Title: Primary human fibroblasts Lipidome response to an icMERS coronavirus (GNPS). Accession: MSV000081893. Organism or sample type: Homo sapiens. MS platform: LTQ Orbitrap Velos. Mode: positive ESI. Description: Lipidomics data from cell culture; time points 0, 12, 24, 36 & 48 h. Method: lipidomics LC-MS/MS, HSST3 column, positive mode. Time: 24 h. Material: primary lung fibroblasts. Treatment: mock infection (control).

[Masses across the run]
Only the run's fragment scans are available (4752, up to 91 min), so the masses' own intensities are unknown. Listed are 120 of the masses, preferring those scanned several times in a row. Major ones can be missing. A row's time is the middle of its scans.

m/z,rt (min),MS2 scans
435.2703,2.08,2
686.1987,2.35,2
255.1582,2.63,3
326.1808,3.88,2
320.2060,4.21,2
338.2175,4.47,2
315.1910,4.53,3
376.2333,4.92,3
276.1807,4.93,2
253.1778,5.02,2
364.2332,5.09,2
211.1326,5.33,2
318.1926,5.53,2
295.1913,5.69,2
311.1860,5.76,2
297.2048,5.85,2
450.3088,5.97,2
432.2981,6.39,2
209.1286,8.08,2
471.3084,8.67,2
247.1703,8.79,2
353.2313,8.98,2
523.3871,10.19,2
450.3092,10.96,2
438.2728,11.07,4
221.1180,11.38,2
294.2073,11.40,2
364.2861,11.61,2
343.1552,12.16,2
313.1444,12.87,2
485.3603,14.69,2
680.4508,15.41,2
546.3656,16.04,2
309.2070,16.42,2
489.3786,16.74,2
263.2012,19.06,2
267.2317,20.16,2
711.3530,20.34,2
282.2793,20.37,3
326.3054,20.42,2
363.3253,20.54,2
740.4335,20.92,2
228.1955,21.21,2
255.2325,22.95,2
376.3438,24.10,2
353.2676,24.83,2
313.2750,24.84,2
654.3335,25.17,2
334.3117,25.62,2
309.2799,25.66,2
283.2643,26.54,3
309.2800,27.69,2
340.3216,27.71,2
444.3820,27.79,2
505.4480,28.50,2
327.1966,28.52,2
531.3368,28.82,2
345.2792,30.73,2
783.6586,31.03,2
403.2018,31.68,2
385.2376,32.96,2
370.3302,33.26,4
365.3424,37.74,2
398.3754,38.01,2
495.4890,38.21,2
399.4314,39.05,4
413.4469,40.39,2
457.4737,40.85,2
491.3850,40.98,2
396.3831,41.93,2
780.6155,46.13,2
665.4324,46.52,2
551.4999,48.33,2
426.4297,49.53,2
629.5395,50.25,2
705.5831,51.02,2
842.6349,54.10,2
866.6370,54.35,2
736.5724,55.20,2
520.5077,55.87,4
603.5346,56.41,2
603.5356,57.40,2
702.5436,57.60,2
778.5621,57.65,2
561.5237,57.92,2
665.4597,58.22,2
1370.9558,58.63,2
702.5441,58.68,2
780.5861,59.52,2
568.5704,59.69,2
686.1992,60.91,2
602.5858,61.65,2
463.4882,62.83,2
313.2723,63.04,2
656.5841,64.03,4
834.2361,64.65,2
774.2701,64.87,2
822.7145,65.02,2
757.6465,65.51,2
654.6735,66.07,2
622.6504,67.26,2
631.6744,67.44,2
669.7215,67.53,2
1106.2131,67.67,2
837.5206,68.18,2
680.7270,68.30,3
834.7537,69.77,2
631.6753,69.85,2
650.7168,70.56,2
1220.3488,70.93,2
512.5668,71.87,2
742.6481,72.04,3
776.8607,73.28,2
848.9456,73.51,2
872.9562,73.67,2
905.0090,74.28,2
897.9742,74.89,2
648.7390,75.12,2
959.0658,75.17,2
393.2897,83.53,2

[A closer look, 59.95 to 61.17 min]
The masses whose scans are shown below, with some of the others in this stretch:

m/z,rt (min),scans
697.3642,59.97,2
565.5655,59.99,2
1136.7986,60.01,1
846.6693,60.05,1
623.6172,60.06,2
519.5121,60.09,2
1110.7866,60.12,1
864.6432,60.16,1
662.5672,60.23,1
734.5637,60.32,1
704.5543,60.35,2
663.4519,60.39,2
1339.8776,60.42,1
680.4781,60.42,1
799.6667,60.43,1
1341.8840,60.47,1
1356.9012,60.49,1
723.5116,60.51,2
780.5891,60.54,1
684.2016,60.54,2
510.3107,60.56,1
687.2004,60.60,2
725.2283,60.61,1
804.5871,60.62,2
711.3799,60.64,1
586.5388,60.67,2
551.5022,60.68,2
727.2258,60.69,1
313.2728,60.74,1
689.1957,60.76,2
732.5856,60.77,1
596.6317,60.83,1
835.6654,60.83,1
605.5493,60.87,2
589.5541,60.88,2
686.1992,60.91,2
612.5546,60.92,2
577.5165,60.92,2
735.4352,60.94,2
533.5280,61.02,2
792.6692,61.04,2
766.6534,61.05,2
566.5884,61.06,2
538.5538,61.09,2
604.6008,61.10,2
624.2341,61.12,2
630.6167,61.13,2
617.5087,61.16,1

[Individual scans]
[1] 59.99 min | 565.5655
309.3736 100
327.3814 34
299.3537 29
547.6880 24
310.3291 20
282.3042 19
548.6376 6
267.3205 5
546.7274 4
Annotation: The ion is C36H73N2O2+. This scan alone may not settle the call. Some main peaks are unassigned, so the spectrum may be mixed.

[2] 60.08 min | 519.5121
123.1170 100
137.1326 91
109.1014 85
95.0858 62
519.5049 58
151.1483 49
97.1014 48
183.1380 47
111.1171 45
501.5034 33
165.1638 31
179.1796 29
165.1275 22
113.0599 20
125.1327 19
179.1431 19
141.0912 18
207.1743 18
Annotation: Precursor loses H2O to 501.5034. Ranked ion formulas (unconfirmed): C35H67O2+, score 0.87. Under C35H67O2+: fragment formulas: 501.5034 C35H65O+, 207.1743 C14H23O+, 183.1380 C11H19O2+, 179.1796 C13H23+, 179.1431 C12H19O+, 165.1638 C12H21+, 165.1275 C11H17O+, 151.1483 C11H19+, 141.0912 C8H13O2+, 137.1326 C10H17+, 125.1327 C9H17+, 123.1170 C9H15+, 113.0599 C6H9O2+, 111.1171 C8H15+, 109.1014 C8H13+, 97.1014 C7H13+, 95.0858 C7H11+. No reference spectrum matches.

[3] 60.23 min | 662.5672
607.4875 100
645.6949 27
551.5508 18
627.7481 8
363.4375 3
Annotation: Tentative composition C41H76NO5+. This scan alone may not settle the call. Some main peaks are unassigned, so the spectrum may be mixed.

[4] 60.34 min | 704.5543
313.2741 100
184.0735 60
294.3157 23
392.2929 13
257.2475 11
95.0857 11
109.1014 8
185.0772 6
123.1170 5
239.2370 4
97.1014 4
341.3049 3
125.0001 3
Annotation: Likely formula C39H78NO7P ([M+H]+, ion C39H79NO7P+). This scan alone may not settle the call. (p = 0.77).
Assigned peaks:
  95.0857 = C7H11+
  109.1014 = C8H13+
  123.1170 = C9H15+
  184.0735 = C5H15NO4P+
  257.2475 = C16H33O2+
  294.3157 = C20H40N+
  313.2741 = C19H37O3+
  392.2929 = C20H43NO4P+

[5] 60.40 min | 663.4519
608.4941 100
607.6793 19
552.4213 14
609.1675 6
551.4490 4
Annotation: The ion is C42H64O4P+. This scan alone may not settle the call. Some main peaks are unassigned, so the spectrum may be mixed.

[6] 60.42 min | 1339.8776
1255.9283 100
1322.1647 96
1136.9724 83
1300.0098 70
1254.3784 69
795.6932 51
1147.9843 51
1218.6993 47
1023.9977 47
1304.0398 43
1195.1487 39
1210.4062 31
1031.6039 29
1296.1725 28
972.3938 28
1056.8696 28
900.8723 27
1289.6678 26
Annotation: Tentative composition C68H127N2O23+. Another ion of the same compound would help confirm this. Some main peaks are unassigned, so the spectrum may be mixed.

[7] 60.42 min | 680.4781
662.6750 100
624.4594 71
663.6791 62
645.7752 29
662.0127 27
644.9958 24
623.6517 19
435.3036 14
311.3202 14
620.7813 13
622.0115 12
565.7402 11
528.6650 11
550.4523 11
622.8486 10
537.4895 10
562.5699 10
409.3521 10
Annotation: Tentative composition C42H67NO4P+. Another ion of the same compound would help confirm this.

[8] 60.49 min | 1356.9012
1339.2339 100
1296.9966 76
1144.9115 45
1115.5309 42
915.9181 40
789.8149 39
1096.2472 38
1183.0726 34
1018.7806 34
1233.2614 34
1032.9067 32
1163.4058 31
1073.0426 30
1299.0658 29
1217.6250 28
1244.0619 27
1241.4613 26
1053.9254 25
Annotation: Tentative composition C68H130N3O23+. Another ion of the same compound would help confirm this. Some main peaks are unassigned, so the spectrum may be mixed.

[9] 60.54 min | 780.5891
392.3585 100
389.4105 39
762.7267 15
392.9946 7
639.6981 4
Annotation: Tentatively the lipid PE 40:3 (C45H84NO8P, [M+H-H2O]+). (p = 0.51)

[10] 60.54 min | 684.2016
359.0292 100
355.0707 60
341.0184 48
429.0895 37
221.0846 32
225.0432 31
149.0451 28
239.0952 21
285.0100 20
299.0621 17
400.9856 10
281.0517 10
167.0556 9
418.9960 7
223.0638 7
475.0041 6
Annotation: Likely siloxane background ion. (p = 0.95)

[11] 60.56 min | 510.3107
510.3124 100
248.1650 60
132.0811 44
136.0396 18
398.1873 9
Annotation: Likely Cyasorb, CCCCCCCCOc1ccc(-c2nc(-c3ccc(C)cc3C)nc(-c3ccc(C)cc3C)n2)c(O)c1 (C33H39N3O2, [M+H]+). (p = 0.82). Likely class: Phenol ethers.
Chance of each structure for C33H39N3O2 [M+H]+:
  Cyasorb, CCCCCCCCOc1ccc(-c2nc(-c3ccc(C)cc3C)nc(-c3ccc(C)cc3C)n2)c(O)c1 (0.82)
  CCCCC(CC)COc1ccc(-c2nc(-c3ccc(C)cc3C)nc(-c3ccc(C)cc3C)n2)c(O)c1 (0.03)
  not listed (0.15)
Assigned peaks:
  132.0811 = C9H10N+
  136.0396 = C7H6NO2+
  248.1650 = C15H22NO2+
  398.1873 = C25H24N3O2+
  510.3124 = C33H40N3O2+ precursor

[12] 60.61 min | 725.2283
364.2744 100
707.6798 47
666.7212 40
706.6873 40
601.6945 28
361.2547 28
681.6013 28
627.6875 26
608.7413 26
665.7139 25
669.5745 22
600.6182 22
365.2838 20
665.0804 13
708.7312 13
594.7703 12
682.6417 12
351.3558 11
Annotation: Tentative composition C33H41O18+. Some main peaks are unassigned, so the spectrum may be mixed.

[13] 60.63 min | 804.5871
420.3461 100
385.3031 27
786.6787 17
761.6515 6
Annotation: The ion is C47H83NO7P+. (p = 0.98). Likely class: Glycerophospholipids. This scan alone may not settle the call.
Assigned peaks:
  420.3461 = C26H46NO3+

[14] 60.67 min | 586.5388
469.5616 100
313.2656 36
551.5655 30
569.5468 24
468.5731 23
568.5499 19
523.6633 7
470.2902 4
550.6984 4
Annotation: Tentative composition C35H72NO5+. This scan alone may not settle the call. Some main peaks are unassigned, so the spectrum may be mixed.

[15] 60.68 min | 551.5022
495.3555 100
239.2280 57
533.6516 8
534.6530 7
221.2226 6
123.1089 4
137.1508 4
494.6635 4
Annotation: The ion is C35H67O4+. This scan alone may not settle the call.

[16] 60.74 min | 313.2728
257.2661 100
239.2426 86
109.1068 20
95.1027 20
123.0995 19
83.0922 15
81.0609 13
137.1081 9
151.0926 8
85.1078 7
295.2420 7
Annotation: Tentative composition C19H37O3+. This scan alone may not settle the call. Some main peaks are unassigned, so the spectrum may be mixed.

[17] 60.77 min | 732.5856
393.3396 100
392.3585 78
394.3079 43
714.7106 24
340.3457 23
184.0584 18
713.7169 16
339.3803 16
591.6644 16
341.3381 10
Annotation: Tentatively the lipid PC O-33:1 (C41H82NO7P, [M+H]+). This scan alone may not settle the call. (p = 0.64)

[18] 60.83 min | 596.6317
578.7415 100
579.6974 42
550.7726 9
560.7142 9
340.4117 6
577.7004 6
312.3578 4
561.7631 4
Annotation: Tentative composition C39H82NO2+. This scan alone may not settle the call.

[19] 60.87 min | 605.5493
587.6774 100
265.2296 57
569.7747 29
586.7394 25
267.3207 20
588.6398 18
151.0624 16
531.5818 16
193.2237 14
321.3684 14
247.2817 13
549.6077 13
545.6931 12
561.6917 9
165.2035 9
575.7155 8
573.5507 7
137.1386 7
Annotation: Tentative composition C39H73O4+. This scan alone may not settle the call.

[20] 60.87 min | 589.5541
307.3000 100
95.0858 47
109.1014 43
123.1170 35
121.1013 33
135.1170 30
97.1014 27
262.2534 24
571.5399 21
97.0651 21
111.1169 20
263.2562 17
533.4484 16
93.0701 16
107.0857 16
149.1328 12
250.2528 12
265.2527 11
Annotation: Likely formula C39H72O3 ([M+H]+, ion C39H73O3+). (p = 0.87).
Assigned peaks:
  93.0701 = C7H9+
  95.0858 = C7H11+
  97.0651 = C6H9O+
  97.1014 = C7H13+
  107.0857 = C8H11+
  109.1014 = C8H13+
  111.1169 = C8H15+
  121.1013 = C9H13+
  123.1170 = C9H15+
  135.1170 = C10H15+
  149.1328 = C11H17+
  265.2527 = C18H33O+
  307.3000 = C21H39O+

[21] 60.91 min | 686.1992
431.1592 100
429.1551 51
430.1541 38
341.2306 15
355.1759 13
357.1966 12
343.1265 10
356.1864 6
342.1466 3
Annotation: Likely siloxane background ion. This scan alone may not settle the call. (p = 0.93)

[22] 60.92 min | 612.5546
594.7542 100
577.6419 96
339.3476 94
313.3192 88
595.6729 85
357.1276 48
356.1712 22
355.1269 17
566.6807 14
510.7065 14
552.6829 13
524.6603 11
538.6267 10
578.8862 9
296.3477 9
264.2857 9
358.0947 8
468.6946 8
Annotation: Tentative composition C37H74NO5+. This scan alone may not settle the call. Some main peaks are unassigned, so the spectrum may be mixed.

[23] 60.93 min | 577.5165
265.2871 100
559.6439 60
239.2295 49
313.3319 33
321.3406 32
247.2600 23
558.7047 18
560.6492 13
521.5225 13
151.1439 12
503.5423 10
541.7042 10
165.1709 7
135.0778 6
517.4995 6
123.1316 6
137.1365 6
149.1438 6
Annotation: The ion is C37H69O4+. This scan alone may not settle the call.

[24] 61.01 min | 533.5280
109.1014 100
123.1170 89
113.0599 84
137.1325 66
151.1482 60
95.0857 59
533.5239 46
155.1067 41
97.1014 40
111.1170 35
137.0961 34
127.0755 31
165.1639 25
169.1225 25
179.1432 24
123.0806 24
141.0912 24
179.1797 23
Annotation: Likely formula C36H68O2 ([M+H]+, ion C36H69O2+). (p = 0.89).
Assigned peaks:
  95.0857 = C7H11+
  97.1014 = C7H13+
  109.1014 = C8H13+
  111.1170 = C8H15+
  113.0599 = C6H9O2+
  123.0806 = C8H11O+
  123.1170 = C9H15+
  127.0755 = C7H11O2+
  137.0961 = C9H13O+
  137.1325 = C10H17+
  141.0912 = C8H13O2+
  151.1482 = C11H19+
  155.1067 = C9H15O2+
  165.1639 = C12H21+
  169.1225 = C10H17O2+
  179.1432 = C12H19O+
  179.1797 = C13H23+
  533.5239 = C36H69O2+ precursor

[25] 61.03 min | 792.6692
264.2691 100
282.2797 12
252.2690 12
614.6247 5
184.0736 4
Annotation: Likely formula C48H91NO8 ([M+H-H2O]+, ion C48H90NO7+). This scan alone may not settle the call. (p = 0.80).
Assigned peaks:
  252.2690 = C17H34N+
  264.2691 = C18H34N+
  282.2797 = C18H36NO+
  614.6247 = C42H80NO+

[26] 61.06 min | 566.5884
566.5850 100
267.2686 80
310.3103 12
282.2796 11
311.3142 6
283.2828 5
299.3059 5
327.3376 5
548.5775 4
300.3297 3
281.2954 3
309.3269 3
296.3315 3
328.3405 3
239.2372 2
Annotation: Likely formula C37H75NO2 ([M+H]+, ion C37H76NO2+). This scan alone may not settle the call. (p = 0.81).
Assigned peaks:
  267.2686 = C18H35O+
  282.2796 = C18H36NO+
  310.3103 = C20H40NO+
  548.5775 = C37H74NO+ (loss of H2O)
  566.5850 = C37H76NO2+ precursor

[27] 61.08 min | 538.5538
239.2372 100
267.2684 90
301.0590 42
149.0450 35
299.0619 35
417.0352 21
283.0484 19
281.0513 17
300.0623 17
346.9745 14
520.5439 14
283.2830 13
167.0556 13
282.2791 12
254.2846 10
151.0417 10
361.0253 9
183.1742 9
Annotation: Precursor loses H2O to 520.5439. No confident formula. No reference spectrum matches.

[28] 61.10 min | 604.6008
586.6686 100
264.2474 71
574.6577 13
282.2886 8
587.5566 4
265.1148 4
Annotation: Tentative composition C40H78NO2+. This scan alone may not settle the call. Some main peaks are unassigned, so the spectrum may be mixed.

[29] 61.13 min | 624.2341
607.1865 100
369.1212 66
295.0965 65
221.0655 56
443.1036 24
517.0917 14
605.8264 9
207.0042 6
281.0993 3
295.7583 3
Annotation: Likely siloxane background ion. This scan alone may not settle the call. (p = 0.93)

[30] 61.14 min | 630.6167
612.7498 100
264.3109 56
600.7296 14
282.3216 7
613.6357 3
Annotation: The ion is C42H80NO2+. This scan alone may not settle the call. Some main peaks are unassigned, so the spectrum may be mixed.

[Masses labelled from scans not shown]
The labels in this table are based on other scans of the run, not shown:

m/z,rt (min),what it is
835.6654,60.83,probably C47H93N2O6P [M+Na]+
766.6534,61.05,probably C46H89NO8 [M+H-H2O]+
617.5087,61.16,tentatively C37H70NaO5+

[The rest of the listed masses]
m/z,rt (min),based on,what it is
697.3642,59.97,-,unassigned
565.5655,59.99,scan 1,probably C36H73N2O2+ (the spectrum may be mixed)
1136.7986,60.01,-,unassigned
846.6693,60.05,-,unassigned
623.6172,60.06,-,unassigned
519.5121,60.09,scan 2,unassigned
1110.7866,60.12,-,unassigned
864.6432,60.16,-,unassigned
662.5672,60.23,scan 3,tentatively C41H76NO5+ (the spectrum may be mixed)
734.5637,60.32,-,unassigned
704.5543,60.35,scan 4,probably C39H78NO7P [M+H]+
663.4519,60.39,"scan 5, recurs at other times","probably C42H64O4P+ (the spectrum may be mixed) (perhaps background, or a peak's tail)"
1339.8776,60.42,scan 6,tentatively C68H127N2O23+ (the spectrum may be mixed)
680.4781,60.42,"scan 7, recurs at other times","tentatively C42H67NO4P+ (perhaps background, or a peak's tail)"
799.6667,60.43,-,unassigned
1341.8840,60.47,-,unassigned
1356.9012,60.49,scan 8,tentatively C68H130N3O23+ (the spectrum may be mixed)
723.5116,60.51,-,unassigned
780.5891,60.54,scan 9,"tentatively PE 40:3, C45H84NO8P [M+H-H2O]+"
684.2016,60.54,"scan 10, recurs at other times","probably a siloxane background ion (perhaps background, or a peak's tail)"
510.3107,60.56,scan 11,"likely Cyasorb, C33H39N3O2 [M+H]+, usually a lab contaminant"
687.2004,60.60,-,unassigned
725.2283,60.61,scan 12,tentatively C33H41O18+ (the spectrum may be mixed)
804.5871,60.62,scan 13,probably C47H83NO7P+
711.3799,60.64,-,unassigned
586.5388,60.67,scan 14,tentatively C35H72NO5+ (the spectrum may be mixed)
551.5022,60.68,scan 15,probably C35H67O4+
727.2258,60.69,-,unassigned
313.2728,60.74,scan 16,tentatively C19H37O3+ (the spectrum may be mixed)
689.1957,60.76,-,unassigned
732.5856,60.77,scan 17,"tentatively PC O-33:1, C41H82NO7P [M+H]+"
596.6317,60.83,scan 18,tentatively C39H82NO2+
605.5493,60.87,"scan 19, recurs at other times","tentatively C39H73O4+ (perhaps background, or a peak's tail)"
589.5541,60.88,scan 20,probably C39H72O3 [M+H]+
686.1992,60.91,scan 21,probably a siloxane background ion
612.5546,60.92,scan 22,tentatively C37H74NO5+ (the spectrum may be mixed)
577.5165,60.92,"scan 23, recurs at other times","probably C37H69O4+ (perhaps background, or a peak's tail)"
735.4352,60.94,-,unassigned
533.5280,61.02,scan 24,probably C36H68O2 [M+H]+
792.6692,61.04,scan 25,probably C48H91NO8 [M+H-H2O]+
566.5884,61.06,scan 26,probably C37H75NO2 [M+H]+
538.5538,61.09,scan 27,unassigned
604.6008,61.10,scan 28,tentatively C40H78NO2+ (the spectrum may be mixed)
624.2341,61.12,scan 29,probably a siloxane background ion
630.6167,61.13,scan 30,probably C42H80NO2+ (the spectrum may be mixed)